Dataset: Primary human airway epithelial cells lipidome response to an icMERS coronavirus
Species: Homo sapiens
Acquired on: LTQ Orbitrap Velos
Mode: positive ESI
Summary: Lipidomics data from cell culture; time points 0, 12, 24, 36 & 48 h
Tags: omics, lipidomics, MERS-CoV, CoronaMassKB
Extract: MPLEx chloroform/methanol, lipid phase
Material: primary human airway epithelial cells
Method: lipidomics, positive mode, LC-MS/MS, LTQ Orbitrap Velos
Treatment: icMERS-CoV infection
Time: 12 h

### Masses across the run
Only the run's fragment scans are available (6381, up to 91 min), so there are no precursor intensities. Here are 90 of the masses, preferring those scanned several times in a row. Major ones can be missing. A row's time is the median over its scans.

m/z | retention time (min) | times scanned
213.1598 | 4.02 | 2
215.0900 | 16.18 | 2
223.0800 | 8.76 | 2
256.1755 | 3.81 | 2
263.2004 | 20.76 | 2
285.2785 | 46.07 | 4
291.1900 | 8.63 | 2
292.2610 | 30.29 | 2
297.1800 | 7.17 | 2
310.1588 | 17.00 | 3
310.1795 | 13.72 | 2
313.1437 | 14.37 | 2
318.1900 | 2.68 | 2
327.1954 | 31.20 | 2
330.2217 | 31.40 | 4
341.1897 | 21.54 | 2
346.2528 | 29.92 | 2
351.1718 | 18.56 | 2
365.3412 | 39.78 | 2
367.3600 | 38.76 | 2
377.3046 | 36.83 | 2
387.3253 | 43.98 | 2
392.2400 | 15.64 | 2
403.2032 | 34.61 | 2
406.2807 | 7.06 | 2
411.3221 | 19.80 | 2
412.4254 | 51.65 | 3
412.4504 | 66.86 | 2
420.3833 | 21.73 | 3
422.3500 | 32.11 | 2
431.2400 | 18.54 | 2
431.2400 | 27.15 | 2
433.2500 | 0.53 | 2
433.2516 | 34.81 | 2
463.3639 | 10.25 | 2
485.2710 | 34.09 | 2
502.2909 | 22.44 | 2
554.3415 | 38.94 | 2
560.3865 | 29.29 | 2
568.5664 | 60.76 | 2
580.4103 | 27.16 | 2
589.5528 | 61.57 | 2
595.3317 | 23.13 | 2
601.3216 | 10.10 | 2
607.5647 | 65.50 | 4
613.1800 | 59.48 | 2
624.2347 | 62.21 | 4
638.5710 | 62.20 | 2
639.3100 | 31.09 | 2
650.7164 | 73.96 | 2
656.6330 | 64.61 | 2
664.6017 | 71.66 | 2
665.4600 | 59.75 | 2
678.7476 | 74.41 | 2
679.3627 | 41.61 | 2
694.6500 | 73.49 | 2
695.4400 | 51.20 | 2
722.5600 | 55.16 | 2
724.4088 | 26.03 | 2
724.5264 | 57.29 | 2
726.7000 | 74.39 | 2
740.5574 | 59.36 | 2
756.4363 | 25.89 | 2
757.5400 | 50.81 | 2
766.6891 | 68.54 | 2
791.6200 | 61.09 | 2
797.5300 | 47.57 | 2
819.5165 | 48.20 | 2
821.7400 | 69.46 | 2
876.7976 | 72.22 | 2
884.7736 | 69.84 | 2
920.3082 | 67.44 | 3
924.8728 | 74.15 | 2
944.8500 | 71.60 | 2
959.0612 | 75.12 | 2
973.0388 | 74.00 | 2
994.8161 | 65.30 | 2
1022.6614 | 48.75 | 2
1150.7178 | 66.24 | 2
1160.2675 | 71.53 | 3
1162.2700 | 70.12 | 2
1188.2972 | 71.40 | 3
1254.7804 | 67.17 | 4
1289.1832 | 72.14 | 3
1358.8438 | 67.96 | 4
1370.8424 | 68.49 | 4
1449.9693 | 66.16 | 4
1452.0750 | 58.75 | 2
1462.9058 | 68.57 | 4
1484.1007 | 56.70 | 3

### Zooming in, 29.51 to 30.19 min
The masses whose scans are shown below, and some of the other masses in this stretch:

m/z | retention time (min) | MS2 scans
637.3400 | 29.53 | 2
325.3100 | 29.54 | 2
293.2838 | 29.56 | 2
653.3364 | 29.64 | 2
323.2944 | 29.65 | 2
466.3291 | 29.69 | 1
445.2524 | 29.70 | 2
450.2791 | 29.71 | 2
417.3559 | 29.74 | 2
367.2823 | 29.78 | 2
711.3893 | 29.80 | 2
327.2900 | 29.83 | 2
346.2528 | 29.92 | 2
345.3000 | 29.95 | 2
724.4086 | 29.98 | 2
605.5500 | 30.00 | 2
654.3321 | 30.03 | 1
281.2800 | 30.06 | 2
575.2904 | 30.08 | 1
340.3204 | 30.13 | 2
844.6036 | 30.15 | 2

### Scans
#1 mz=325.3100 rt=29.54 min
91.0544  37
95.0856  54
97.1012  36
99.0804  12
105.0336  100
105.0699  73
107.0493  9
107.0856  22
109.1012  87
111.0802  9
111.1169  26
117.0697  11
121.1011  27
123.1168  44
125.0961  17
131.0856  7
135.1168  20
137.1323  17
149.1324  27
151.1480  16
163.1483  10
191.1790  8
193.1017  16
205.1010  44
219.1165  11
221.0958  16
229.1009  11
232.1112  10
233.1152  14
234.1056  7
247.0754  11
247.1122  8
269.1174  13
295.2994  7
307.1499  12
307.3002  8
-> The ion is C21H41O2+. Confidence 0.93.
Assigned peaks:
- 91.0544: C7H7+
- 95.0856: C7H11+
- 97.1012: C7H13+
- 99.0804: C6H11O+
- 105.0699: C8H9+
- 107.0856: C8H11+
- 109.1012: C8H13+
- 111.0802: C7H11O+
- 111.1169: C8H15+
- 121.1011: C9H13+
- 123.1168: C9H15+
- 125.0961: C8H13O+
- 135.1168: C10H15+
- 137.1323: C10H17+
- 149.1324: C11H17+
- 151.1480: C11H19+
- 163.1483: C12H19+
- 295.2994: C20H39O+
- 307.3002: C21H39O+

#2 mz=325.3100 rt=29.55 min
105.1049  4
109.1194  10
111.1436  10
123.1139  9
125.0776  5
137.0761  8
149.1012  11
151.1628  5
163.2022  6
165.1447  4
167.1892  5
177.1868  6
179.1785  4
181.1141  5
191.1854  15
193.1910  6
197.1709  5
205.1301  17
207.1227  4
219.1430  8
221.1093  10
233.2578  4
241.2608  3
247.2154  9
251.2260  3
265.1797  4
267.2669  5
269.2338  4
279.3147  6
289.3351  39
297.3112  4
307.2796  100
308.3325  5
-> The ion is C21H41O2+. A better scan would help confirm this. Much of the strong signal is not assigned to this ion.

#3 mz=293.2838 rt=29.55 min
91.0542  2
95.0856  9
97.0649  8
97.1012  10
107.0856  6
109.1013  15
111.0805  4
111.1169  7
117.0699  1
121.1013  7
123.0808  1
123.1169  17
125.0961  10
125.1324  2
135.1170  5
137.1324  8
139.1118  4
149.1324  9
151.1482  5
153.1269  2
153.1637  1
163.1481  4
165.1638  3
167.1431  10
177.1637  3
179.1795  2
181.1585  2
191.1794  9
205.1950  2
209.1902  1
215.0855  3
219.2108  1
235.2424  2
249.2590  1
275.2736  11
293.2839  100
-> The ion is C20H37O+. Confidence 1.00.
Assigned peaks:
- 91.0542: C7H7+
- 95.0856: C7H11+
- 97.0649: C6H9O+
- 97.1012: C7H13+
- 107.0856: C8H11+
- 109.1013: C8H13+
- 111.0805: C7H11O+
- 111.1169: C8H15+
- 121.1013: C9H13+
- 123.0808: C8H11O+
- 123.1169: C9H15+
- 125.0961: C8H13O+
- 125.1324: C9H17+
- 135.1170: C10H15+
- 137.1324: C10H17+
- 139.1118: C9H15O+
- 149.1324: C11H17+
- 151.1482: C11H19+
- 153.1269: C10H17O+
- 153.1637: C11H21+
- 163.1481: C12H19+
- 165.1638: C12H21+
- 167.1431: C11H19O+
- 177.1637: C13H21+
- 179.1795: C13H23+
- 181.1585: C12H21O+
- 191.1794: C14H23+
- 205.1950: C15H25+
- 209.1902: C14H25O+
- 219.2108: C16H27+
- 235.2424: C17H31+
- 249.2590: C18H33+
- 275.2736: C20H35+
- 293.2839: C20H37O+ precursor

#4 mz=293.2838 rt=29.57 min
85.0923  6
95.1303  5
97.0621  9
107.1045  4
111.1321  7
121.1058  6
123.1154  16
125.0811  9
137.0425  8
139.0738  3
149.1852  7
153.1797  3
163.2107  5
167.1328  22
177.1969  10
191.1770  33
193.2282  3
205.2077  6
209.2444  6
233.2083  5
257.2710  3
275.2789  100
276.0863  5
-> Best ion formula, uncertain: C20H37O+. Much of the strong signal is not assigned to this ion.

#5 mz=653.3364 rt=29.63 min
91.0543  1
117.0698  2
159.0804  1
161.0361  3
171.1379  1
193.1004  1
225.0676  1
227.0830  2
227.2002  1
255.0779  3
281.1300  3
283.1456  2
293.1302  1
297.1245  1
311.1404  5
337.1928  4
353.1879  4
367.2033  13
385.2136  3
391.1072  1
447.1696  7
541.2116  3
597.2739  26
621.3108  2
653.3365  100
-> Best ion formula, uncertain: C34H55O8P2+. Confidence 0.54.
Assigned peaks:
- 91.0543: C7H7+
- 117.0698: C9H9+
- 159.0804: C11H11O+
- 161.0361: C6H10O3P+
- 193.1004: C15H13+
- 225.0676: C11H14O3P+
- 227.0830: C11H16O3P+
- 255.0779: C12H16O4P+
- 281.1300: C15H22O3P+
- 283.1456: C15H24O3P+
- 293.1302: C16H22O3P+
- 311.1404: C16H24O4P+
- 337.1928: C19H30O3P+
- 367.2033: C20H32O4P+
- 385.2136: C20H34O5P+
- 391.1072: C16H25O7P2+
- 447.1696: C20H33O7P2+
- 541.2116: C26H39O8P2+
- 597.2739: C30H47O8P2+
- 621.3108: C33H51O7P2+
- 653.3365: C34H55O8P2+ precursor

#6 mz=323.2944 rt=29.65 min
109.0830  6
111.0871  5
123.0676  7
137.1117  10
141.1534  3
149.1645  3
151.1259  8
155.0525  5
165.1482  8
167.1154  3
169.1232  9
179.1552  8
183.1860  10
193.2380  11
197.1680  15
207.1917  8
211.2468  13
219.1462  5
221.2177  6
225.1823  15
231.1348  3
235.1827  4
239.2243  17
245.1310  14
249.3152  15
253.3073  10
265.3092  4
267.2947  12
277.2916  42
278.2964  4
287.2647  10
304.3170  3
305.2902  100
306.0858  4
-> Best ion formula, uncertain: C21H39O2+. A better scan would help confirm this. Much of the strong signal is not assigned to this ion.

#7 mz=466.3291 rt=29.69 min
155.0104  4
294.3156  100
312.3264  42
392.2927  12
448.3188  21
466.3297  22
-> Likely formula C23H48NO6P ([M+H]+, ion C23H49NO6P+). Confidence 0.98.
Assigned peaks:
- 294.3156: C20H40N+
- 312.3264: C20H42NO+
- 392.2927: C20H43NO4P+
- 448.3188: C23H47NO5P+
- 466.3297: C23H49NO6P+ precursor

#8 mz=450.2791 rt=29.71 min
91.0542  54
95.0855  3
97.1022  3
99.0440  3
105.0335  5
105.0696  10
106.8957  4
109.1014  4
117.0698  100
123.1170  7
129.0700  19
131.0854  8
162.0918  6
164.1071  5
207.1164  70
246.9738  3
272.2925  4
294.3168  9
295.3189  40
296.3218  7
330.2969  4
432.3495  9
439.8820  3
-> Candidate ion formulas, none certain: C32H36NO+, score 0.16. Small ions: 131.0854 C10H11+, 129.0700 C10H9+, 123.1170 C9H15+, 117.0698 C9H9+, 105.0696 C8H9+, 91.0542 C7H7+. Commonly read as 91.0542 (benzyl or tropylium), though other structures fit.

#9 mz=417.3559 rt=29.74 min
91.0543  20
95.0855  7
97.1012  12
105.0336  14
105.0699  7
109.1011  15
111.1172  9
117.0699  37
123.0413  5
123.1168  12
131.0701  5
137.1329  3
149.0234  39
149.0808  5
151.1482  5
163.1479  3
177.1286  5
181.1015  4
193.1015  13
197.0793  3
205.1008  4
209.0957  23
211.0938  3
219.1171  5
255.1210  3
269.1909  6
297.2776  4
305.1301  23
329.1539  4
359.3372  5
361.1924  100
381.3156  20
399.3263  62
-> Small ions: 151.1482 C11H19+, 123.1168 C9H15+, 117.0699 C9H9+, 111.1172 C8H15+, 109.1011 C8H13+, 105.0699 C8H9+, 97.1012 C7H13+, 95.0855 C7H11+, 91.0543 C7H7+. Commonly read as 91.0543 (benzyl or tropylium), though other structures fit.

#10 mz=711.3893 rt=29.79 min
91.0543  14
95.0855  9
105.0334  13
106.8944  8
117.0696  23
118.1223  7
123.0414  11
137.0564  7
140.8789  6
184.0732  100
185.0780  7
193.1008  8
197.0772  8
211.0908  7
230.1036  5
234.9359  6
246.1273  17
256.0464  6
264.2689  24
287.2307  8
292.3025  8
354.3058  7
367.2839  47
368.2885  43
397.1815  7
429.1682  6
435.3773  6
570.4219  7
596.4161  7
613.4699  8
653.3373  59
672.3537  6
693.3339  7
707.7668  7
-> Small ions: 118.1223 C6H16NO+, 117.0696 C9H9+, 95.0855 C7H11+, 91.0543 C7H7+.

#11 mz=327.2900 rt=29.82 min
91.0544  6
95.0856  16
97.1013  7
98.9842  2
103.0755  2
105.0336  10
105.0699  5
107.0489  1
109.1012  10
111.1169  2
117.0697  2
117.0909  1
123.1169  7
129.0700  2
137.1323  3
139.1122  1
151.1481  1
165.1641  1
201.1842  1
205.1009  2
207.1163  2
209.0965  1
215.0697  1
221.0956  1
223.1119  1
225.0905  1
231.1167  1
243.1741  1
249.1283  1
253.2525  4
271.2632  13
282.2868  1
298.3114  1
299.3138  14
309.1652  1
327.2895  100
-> Tentatively the lipid MG 17:0 (C20H40O4, [M+H-H2O]+). Confidence 0.50.
Assigned peaks:
- 91.0544: C7H7+
- 95.0856: C7H11+
- 97.1013: C7H13+
- 103.0755: C5H11O2+
- 105.0699: C8H9+
- 107.0489: C7H7O+
- 109.1012: C8H13+
- 111.1169: C8H15+
- 117.0697: C9H9+
- 117.0909: C6H13O2+
- 123.1169: C9H15+
- 137.1323: C10H17+
- 139.1122: C9H15O+
- 151.1481: C11H19+
- 165.1641: C12H21+
- 201.1842: C12H25O2+
- 253.2525: C17H33O+
- 271.2632: C17H35O2+
- 327.2895: C20H39O3+ precursor

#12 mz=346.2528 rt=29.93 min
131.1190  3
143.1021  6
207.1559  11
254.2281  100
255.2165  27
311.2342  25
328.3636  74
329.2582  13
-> Best ion formula, uncertain: C25H32N+. A better scan would help confirm this. Much of the strong signal is not assigned to this ion.

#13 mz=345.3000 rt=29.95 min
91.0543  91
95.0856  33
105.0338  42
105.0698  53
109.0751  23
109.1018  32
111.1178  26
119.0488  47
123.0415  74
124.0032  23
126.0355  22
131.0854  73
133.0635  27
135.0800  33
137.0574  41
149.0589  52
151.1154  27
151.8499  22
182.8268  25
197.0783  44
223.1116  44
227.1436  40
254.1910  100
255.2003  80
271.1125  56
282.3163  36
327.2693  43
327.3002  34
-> Small ions: 131.0854 C10H11+, 109.1018 C8H13+, 109.0751 C6H9N2+, 105.0698 C8H9+, 95.0856 C7H11+, 91.0543 C7H7+. Commonly read as 91.0543 (benzyl or tropylium), though other structures fit.

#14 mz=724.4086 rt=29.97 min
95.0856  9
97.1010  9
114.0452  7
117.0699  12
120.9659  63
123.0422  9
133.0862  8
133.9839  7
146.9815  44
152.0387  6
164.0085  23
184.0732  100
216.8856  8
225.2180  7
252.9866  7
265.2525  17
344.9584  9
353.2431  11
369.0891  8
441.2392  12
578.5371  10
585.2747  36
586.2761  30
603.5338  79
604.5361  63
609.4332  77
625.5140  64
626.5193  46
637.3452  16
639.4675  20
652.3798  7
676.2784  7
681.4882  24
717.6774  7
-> Small ions: 133.0862 C6H13O3+, 117.0699 C9H9+, 97.1010 C7H13+, 95.0856 C7H11+.

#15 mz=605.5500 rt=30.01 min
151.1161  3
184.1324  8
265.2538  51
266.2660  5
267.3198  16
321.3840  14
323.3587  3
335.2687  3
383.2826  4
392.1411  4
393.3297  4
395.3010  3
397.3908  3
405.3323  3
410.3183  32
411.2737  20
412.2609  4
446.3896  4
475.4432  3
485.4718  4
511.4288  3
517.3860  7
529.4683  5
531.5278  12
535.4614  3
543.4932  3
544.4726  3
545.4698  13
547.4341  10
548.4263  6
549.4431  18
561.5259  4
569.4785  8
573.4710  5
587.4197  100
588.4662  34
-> The ion is C39H73O4+. A better scan would help confirm this.

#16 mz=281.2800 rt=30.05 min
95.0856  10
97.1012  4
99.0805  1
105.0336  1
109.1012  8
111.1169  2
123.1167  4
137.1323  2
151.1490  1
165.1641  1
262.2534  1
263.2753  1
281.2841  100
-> No confident match or formula.

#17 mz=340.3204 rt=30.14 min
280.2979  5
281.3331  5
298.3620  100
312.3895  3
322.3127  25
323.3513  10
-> Best ion formula, uncertain: C21H42NO2+. Much of the strong signal is not assigned to this ion.

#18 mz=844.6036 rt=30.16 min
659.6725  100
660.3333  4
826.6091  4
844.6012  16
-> Best ion formula, uncertain: C46H87NO10P+. A better scan would help confirm this. Confidence 0.80.
Assigned peaks:
- 659.6725: C45H87O2+
- 844.6012: C46H87NO10P+ precursor

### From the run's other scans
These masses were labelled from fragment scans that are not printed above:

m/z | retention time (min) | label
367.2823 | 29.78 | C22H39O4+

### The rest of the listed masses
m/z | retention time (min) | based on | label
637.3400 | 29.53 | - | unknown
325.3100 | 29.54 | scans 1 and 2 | C21H41O2+
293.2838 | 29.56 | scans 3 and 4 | C20H37O+
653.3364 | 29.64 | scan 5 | tentatively C34H55O8P2+
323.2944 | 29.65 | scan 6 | tentatively C21H39O2+ (the spectrum may be mixed)
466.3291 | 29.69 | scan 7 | probably C23H48NO6P [M+H]+
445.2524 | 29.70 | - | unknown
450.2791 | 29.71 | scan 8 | unknown
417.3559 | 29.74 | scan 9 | unknown
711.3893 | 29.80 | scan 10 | unknown
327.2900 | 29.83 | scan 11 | tentatively MG 17:0, C20H40O4 [M+H-H2O]+
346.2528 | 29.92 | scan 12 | tentatively C25H32N+ (the spectrum may be mixed)
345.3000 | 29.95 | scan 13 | unknown
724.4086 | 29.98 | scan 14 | unknown
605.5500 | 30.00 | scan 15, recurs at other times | probably C39H73O4+ (perhaps background, or a peak's tail)
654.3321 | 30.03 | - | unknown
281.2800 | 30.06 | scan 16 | unknown
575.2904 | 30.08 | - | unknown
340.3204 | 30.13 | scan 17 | tentatively C21H42NO2+ (the spectrum may be mixed)
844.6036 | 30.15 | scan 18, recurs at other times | tentatively C46H87NO10P+ (perhaps background, or a peak's tail)